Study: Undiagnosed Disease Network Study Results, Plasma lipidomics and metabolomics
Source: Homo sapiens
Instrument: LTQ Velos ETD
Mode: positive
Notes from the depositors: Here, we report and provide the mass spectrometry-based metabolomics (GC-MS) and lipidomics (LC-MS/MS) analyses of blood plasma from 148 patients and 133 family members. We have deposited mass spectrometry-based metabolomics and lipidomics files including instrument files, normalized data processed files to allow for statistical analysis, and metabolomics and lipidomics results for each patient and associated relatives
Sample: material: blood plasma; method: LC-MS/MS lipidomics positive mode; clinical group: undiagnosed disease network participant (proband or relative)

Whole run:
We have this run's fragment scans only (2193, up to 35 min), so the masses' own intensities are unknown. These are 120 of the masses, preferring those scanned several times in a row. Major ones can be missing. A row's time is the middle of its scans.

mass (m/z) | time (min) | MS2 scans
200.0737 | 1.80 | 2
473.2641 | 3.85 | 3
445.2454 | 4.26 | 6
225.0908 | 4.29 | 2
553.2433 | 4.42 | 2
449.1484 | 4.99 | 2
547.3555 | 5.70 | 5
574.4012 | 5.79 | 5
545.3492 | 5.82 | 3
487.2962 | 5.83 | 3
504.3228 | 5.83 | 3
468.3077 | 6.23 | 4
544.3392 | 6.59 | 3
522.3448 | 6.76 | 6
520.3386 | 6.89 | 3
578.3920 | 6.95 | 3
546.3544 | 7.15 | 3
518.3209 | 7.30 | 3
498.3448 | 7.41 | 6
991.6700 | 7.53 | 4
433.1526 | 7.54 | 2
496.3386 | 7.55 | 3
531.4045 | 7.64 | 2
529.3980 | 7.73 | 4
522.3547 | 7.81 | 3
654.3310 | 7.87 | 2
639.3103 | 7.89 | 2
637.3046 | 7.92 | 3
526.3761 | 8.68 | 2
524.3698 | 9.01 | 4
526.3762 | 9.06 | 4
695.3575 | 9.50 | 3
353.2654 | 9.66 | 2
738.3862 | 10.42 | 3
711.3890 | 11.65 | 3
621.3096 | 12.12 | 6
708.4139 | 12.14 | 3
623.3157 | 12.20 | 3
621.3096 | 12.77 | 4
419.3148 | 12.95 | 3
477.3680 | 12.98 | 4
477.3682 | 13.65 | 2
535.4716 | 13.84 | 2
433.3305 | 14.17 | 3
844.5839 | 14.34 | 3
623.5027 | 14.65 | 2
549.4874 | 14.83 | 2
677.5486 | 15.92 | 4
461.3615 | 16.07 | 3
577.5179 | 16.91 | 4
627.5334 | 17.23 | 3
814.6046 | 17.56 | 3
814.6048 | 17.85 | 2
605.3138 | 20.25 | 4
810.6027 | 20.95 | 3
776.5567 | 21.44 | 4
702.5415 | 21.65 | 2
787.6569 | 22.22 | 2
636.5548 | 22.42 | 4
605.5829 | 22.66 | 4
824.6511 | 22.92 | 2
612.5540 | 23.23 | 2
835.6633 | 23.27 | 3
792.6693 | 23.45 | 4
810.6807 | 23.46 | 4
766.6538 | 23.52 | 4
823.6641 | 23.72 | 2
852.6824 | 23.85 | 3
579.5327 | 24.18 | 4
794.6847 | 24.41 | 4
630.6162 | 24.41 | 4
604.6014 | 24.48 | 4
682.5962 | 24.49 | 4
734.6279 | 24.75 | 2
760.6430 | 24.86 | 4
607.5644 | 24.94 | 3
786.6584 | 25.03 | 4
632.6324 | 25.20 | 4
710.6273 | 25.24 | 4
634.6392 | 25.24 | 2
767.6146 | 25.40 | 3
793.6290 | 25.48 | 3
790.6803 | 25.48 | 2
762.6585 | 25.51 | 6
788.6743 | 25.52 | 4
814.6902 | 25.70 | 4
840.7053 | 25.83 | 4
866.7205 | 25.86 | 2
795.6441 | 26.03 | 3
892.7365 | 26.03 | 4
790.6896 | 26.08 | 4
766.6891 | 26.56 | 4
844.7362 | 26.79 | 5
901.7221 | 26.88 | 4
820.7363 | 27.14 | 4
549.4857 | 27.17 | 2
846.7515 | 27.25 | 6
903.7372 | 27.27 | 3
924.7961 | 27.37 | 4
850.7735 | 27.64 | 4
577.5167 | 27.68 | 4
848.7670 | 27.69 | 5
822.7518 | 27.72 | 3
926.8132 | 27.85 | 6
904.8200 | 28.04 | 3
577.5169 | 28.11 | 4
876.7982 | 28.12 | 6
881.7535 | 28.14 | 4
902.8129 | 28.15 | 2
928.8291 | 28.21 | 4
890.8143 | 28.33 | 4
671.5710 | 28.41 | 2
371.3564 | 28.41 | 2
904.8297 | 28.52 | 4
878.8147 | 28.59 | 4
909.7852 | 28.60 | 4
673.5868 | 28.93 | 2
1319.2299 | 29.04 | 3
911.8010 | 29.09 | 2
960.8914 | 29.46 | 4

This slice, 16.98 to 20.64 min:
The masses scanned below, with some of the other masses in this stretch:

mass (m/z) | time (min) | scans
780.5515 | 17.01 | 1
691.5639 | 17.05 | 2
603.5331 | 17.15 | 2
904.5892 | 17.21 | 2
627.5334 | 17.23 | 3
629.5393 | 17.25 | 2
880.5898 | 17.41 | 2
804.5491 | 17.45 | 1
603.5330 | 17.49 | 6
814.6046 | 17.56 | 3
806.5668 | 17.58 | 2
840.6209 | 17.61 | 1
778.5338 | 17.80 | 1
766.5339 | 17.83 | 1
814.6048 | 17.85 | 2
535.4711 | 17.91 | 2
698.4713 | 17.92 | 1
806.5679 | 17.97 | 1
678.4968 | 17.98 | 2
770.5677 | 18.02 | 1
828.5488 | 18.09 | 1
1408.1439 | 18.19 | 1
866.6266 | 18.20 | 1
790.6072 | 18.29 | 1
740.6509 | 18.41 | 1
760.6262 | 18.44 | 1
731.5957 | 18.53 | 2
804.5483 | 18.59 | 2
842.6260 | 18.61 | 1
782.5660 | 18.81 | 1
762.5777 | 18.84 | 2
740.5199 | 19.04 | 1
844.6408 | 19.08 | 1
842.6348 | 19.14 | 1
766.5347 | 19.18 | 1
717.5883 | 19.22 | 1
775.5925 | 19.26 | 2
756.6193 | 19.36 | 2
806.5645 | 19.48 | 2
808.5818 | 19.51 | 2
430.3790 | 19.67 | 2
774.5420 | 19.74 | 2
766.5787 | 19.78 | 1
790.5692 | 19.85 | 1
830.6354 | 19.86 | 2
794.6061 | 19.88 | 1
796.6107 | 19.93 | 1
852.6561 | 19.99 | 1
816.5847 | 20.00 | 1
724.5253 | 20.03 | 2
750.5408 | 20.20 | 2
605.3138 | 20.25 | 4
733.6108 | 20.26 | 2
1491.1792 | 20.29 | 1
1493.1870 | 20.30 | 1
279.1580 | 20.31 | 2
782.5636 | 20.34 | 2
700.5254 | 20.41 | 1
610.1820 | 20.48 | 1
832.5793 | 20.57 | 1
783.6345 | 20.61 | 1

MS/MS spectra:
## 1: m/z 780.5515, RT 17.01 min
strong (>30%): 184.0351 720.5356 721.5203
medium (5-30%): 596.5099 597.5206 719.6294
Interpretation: Composition C44H79NO8P+; not identified further. A better scan would help confirm this.

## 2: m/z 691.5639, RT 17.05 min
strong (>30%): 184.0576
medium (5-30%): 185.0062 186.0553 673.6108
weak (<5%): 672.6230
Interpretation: Likely inorganic or metal-containing ion. A better scan would help confirm this.

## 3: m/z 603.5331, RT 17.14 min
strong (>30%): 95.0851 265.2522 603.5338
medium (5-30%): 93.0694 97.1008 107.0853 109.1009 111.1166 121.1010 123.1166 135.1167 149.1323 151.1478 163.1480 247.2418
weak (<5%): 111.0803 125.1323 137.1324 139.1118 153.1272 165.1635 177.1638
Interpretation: Ion C39H71O4+, likely [M+H-H2O]+ of C39H72O5; structure open. Class: Glycerolipids.
Peak assignments: 603.5338 = precursor; 265.2522 = C18H33O+; 247.2418 = C18H31+; 177.1638 = C13H21+; 165.1635 = C12H21+; 163.1480 = C12H19+; 153.1272 = C10H17O+; 151.1478 = C11H19+; 149.1323 = C11H17+; 139.1118 = C9H15O+; 137.1324 = C10H17+; 135.1167 = C10H15+; 125.1323 = C9H17+; 123.1166 = C9H15+; 121.1010 = C9H13+; 111.1166 = C8H15+; 111.0803 = C7H11O+; 109.1009 = C8H13+; 107.0853 = C8H11+; 97.1008 = C7H13+; 95.0851 = C7H11+; 93.0694 = C7H9+

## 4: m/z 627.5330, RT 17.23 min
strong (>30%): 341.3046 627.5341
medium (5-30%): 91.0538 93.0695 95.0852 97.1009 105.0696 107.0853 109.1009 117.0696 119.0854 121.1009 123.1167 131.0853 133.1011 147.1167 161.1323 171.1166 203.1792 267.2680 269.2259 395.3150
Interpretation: Tentative composition C41H71O4+.
Peak assignments: 627.5341 = precursor; 395.3150 = C24H43O4+; 341.3046 = C21H41O3+; 269.2259 = C20H29+; 267.2680 = C18H35O+; 203.1792 = C15H23+; 171.1166 = C13H15+; 161.1323 = C12H17+; 147.1167 = C11H15+; 133.1011 = C10H13+; 131.0853 = C10H11+; 123.1167 = C9H15+; 121.1009 = C9H13+; 119.0854 = C9H11+; 117.0696 = C9H9+; 109.1009 = C8H13+; 107.0853 = C8H11+; 105.0696 = C8H9+; 97.1009 = C7H13+; 95.0852 = C7H11+; 93.0695 = C7H9+; 91.0538 = C7H7+

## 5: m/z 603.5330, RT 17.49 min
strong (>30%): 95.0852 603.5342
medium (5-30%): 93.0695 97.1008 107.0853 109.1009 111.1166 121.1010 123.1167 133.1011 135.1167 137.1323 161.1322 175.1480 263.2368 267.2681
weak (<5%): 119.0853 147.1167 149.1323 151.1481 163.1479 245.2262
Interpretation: Ion C39H71O4+, likely [M+H-H2O]+ of C39H72O5; structure open. Class: Glycerolipids.
Peak assignments: 603.5342 = precursor; 267.2681 = C18H35O+; 263.2368 = C18H31O+; 245.2262 = C18H29+; 175.1480 = C13H19+; 163.1479 = C12H19+; 161.1322 = C12H17+; 151.1481 = C11H19+; 149.1323 = C11H17+; 147.1167 = C11H15+; 137.1323 = C10H17+; 135.1167 = C10H15+; 133.1011 = C10H13+; 123.1167 = C9H15+; 121.1010 = C9H13+; 119.0853 = C9H11+; 111.1166 = C8H15+; 109.1009 = C8H13+; 107.0853 = C8H11+; 97.1008 = C7H13+; 95.0852 = C7H11+; 93.0695 = C7H9+

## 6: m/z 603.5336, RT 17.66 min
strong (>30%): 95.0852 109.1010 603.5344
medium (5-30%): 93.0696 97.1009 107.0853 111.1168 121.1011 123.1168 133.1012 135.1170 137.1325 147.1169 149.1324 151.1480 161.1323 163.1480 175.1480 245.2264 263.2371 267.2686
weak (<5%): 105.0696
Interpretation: Ion C39H71O4+, likely [M+H-H2O]+ of C39H72O5; structure open.
Peak assignments: 603.5344 = precursor; 267.2686 = C18H35O+; 263.2371 = C18H31O+; 245.2264 = C18H29+; 175.1480 = C13H19+; 163.1480 = C12H19+; 161.1323 = C12H17+; 151.1480 = C11H19+; 149.1324 = C11H17+; 147.1169 = C11H15+; 137.1325 = C10H17+; 135.1170 = C10H15+; 133.1012 = C10H13+; 123.1168 = C9H15+; 121.1011 = C9H13+; 111.1168 = C8H15+; 109.1010 = C8H13+; 107.0853 = C8H11+; 105.0696 = C8H9+; 97.1009 = C7H13+; 95.0852 = C7H11+; 93.0696 = C7H9+

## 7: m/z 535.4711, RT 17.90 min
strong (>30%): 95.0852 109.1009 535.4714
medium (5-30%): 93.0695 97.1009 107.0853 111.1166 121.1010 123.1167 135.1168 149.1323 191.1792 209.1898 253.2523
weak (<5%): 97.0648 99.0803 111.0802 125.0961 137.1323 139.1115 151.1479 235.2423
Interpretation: Composition C34H63O4+; not identified further.
Peak assignments: 535.4714 = precursor; 253.2523 = C17H33O+; 235.2423 = C17H31+; 209.1898 = C14H25O+; 191.1792 = C14H23+; 151.1479 = C11H19+; 149.1323 = C11H17+; 139.1115 = C9H15O+; 137.1323 = C10H17+; 135.1168 = C10H15+; 125.0961 = C8H13O+; 123.1167 = C9H15+; 121.1010 = C9H13+; 111.1166 = C8H15+; 111.0802 = C7H11O+; 109.1009 = C8H13+; 107.0853 = C8H11+; 99.0803 = C6H11O+; 97.1009 = C7H13+; 97.0648 = C6H9O+; 95.0852 = C7H11+; 93.0695 = C7H9+

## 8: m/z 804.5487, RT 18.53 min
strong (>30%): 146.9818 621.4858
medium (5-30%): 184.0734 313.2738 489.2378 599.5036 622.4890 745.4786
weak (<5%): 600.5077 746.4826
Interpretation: Ion C44H80NNaO8P+, likely [M+Na]+ of C44H80NO8P; structure open. Class: Glycerophospholipids.
Peak assignments: 745.4786 = C41H71NaO8P+ loss of C3H9N; 599.5036 = C39H67O4+; 489.2378 = C25H39NaO6P+; 313.2738 = C19H37O3+; 146.9818 = C2H5NaO4P+

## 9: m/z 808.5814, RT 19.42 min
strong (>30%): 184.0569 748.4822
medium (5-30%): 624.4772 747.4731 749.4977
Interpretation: Tentative composition C46H83NO8P+. A better scan would help confirm this.

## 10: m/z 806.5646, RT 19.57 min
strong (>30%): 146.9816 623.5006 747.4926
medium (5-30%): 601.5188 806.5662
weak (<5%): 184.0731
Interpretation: Probably PC 36:3, C44H82NO8P, as [M+Na]+.
Peak assignments: 806.5662 = precursor; 747.4926 = C41H73NaO8P+ loss of C3H9N; 601.5188 = C39H69O4+; 146.9816 = C2H5NaO4P+

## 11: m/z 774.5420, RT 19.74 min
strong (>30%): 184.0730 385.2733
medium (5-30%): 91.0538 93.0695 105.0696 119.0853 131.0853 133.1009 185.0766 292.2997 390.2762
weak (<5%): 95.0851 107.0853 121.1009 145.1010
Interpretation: Composition C45H77NO7P+; not identified further. Class: Glycerophospholipids.
Peak assignments: 390.2762 = C20H41NO4P+; 385.2733 = C25H37O3+; 292.2997 = C20H38N+; 184.0730 = C5H15NO4P+; 145.1010 = C11H13+; 133.1009 = C10H13+; 131.0853 = C10H11+; 121.1009 = C9H13+; 119.0853 = C9H11+; 107.0853 = C8H11+; 105.0696 = C8H9+; 95.0851 = C7H11+; 93.0695 = C7H9+; 91.0538 = C7H7+

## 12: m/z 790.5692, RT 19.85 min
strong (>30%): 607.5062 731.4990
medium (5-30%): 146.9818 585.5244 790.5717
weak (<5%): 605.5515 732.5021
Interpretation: Ion C44H82NNaO7P+, likely [M+Na]+ of C44H82NO7P; structure open. Class: Glycerophospholipids.
Peak assignments: 790.5717 = precursor; 731.4990 = C41H73NaO7P+ loss of C3H9N; 605.5515 = C39H73O4+; 585.5244 = C39H69O3+; 146.9818 = C2H5NaO4P+

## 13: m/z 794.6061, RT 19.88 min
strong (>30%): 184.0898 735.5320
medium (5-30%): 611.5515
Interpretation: Tentative composition C46H85NO7P+. A better scan would help confirm this.

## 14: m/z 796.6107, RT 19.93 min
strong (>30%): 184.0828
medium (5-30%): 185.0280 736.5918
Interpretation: Tentative composition C46H85NO7P+. The selected precursor is its M+2 isotope peak.

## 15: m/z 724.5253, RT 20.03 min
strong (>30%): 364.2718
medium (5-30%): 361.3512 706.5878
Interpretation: Tentative composition C41H75NO7P+. Class: Glycerophospholipids. A better scan would help confirm this.

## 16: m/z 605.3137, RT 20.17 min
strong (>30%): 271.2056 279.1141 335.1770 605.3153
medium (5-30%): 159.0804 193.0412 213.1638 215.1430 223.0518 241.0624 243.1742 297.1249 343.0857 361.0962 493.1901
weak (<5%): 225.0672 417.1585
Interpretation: [M+H]+ of Bis (2,4-di-tert-butylphenyl) pentaerythritol diphosphite (C33H50O6P2); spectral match. CC(C)(C)c1ccc(OP2OCC3(CO2)COP(Oc2ccc(C(C)(C)C)cc2C(C)(C)C)OC3)c(C(C)(C)C)c1.
Peak assignments: 605.3153 = precursor; 335.1770 = C19H28O3P+; 279.1141 = C15H20O3P+; 271.2056 = C19H27O+; 243.1742 = C17H23O+; 223.0518 = C11H12O3P+; 215.1430 = C15H19O+; 213.1638 = C16H21+; 159.0804 = C11H11O+

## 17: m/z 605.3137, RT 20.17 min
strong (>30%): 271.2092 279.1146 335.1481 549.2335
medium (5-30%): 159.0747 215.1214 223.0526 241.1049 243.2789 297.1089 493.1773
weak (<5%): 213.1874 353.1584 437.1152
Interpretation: Composition C33H51O6P2+; not identified further. A better scan would help confirm this.

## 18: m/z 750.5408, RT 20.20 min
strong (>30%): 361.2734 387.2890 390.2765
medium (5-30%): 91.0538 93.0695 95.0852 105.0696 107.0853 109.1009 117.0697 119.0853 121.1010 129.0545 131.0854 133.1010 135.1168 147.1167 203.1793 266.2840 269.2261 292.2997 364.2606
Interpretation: Composition C43H77NO7P+; not identified further. Class: Glycerophospholipids.
Peak assignments: 390.2765 = C20H41NO4P+; 387.2890 = C25H39O3+; 364.2606 = C18H39NO4P+; 361.2734 = C23H37O3+; 292.2997 = C20H38N+; 269.2261 = C20H29+; 266.2840 = C18H36N+; 203.1793 = C15H23+; 147.1167 = C11H15+; 135.1168 = C10H15+; 133.1010 = C10H13+; 131.0854 = C10H11+; 129.0545 = C6H9O3+; 121.1010 = C9H13+; 119.0853 = C9H11+; 117.0697 = C9H9+; 109.1009 = C8H13+; 107.0853 = C8H11+; 105.0696 = C8H9+; 95.0852 = C7H11+; 93.0695 = C7H9+; 91.0538 = C7H7+

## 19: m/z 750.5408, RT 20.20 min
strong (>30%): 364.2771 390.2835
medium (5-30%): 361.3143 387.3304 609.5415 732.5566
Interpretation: Tentative composition C43H77NO7P+.

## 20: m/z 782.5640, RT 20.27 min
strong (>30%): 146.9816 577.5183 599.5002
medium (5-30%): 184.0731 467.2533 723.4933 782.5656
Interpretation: Lipid PC 34:1 (C42H82NO8P, [M+Na]+); chains and positions are not fixed.
Peak assignments: 782.5656 = precursor; 723.4933 = C39H73NaO8P+ loss of C3H9N; 467.2533 = C23H41NaO6P+; 146.9816 = C2H5NaO4P+

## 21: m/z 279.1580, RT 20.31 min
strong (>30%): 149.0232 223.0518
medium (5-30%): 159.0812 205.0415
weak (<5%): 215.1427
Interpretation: Tentatively Dibutyl phthalate, CCCCOC(=O)c1ccccc1C(=O)OCCCC or a related isomer (C16H22O4, [M+H]+). Class: Benzene and substituted derivatives.
Peak assignments: 215.1427 = C15H19O+ loss of CH2O2 + H2O; 159.0812 = C11H11O+; 149.0232 = C8H5O3+

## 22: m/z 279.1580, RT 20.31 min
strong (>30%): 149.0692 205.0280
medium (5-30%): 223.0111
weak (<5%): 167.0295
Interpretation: Composition C16H23O4+; not identified further. A better scan would help confirm this. Much of the strong signal is not assigned to this ion.

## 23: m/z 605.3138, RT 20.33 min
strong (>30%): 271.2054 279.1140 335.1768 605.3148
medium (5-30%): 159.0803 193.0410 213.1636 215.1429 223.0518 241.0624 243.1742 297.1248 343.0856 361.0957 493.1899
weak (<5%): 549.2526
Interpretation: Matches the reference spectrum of Bis (2,4-di-tert-butylphenyl) pentaerythritol diphosphite. Formula C33H50O6P2, ion [M+H]+, structure CC(C)(C)c1ccc(OP2OCC3(CO2)COP(Oc2ccc(C(C)(C)C)cc2C(C)(C)C)OC3)c(C(C)(C)C)c1.
Peak assignments: 605.3148 = precursor; 335.1768 = C19H28O3P+; 279.1140 = C15H20O3P+; 271.2054 = C19H27O+; 243.1742 = C17H23O+; 223.0518 = C11H12O3P+; 215.1429 = C15H19O+; 213.1636 = C16H21+; 159.0803 = C11H11O+

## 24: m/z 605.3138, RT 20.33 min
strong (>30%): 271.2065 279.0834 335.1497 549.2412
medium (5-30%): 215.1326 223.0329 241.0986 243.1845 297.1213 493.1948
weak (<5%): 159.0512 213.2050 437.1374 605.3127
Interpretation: Composition C33H51O6P2+; not identified further. A better scan would help confirm this.

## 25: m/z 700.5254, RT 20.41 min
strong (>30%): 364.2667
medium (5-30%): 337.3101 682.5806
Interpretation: Composition C39H75NO7P+; not identified further. A better scan would help confirm this.

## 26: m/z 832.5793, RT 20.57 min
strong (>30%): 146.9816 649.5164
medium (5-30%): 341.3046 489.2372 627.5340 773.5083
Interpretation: Tentatively the lipid PC 38:4 (C46H84NO8P, [M+Na]+).
Peak assignments: 773.5083 = C43H75NaO8P+ loss of C3H9N; 489.2372 = C25H39NaO6P+; 341.3046 = C21H41O3+; 146.9816 = C2H5NaO4P+

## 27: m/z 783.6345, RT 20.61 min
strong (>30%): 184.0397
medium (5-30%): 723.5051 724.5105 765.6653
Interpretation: Probably SM 40:3;O2, C45H87N2O6P, as [M+H]+. A better scan would help confirm this.
Peak assignments: 184.0397 = C11H6NO2+

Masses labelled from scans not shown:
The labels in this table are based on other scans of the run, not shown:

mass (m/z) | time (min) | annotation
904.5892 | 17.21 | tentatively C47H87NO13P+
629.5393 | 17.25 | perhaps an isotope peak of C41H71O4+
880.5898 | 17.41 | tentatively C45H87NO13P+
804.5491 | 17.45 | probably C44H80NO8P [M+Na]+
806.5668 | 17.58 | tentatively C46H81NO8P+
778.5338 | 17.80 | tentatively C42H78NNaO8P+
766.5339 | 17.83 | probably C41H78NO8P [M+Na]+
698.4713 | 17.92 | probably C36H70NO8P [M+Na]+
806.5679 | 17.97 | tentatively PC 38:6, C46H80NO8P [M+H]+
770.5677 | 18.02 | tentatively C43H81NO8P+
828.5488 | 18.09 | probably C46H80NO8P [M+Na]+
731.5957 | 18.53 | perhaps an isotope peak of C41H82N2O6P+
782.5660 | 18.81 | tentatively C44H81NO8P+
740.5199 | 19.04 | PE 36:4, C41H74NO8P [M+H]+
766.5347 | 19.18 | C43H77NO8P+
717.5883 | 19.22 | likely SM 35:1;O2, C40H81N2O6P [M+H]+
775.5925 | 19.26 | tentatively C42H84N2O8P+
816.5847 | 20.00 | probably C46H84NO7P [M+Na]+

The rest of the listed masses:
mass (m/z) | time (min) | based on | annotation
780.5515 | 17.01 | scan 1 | probably C44H79NO8P+
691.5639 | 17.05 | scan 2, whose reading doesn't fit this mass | no label
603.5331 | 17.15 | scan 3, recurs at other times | probably C39H72O5 [M+H-H2O]+ (perhaps background, or a peak's tail)
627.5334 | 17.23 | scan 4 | tentatively C41H71O4+
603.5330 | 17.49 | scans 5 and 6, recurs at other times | probably C39H72O5 [M+H-H2O]+ (perhaps background, or a peak's tail)
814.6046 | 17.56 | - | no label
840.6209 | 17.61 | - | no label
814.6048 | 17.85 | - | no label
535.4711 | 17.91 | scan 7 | C34H63O4+
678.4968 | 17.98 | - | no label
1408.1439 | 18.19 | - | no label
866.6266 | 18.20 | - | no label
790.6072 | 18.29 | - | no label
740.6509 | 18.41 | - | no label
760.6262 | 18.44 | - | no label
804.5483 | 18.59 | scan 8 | probably C44H80NO8P [M+Na]+
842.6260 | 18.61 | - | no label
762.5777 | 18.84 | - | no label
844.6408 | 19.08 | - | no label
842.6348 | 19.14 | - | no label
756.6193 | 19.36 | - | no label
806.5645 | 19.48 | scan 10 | likely PC 36:3, C44H82NO8P [M+Na]+
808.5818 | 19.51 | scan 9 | tentatively C46H83NO8P+
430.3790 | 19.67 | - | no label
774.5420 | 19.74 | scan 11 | C45H77NO7P+
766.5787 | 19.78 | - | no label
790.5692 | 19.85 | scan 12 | probably C44H82NO7P [M+Na]+
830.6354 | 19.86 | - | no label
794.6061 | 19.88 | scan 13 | tentatively C46H85NO7P+
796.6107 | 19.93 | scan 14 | perhaps an isotope peak of C46H85NO7P+
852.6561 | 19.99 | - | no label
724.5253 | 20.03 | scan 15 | tentatively C41H75NO7P+
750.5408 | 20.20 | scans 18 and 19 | C43H77NO7P+
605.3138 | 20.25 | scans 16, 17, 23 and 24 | putatively Bis (2,4-di-tert-butylphenyl) pentaerythritol diphosphite, C33H50O6P2 [M+H]+, usually a lab contaminant
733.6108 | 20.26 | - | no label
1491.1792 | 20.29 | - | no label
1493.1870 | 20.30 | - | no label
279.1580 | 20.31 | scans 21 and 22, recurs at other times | tentatively Dibutyl phthalate or an isomer, C16H22O4 [M+H]+, usually a lab contaminant (perhaps background, or a peak's tail)
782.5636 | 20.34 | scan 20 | PC 34:1, C42H82NO8P [M+Na]+
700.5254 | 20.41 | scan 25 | probably C39H75NO7P+
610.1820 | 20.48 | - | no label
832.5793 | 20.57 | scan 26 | tentatively PC 38:4, C46H84NO8P [M+Na]+
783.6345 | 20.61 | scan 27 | likely SM 40:3;O2, C45H87N2O6P [M+H]+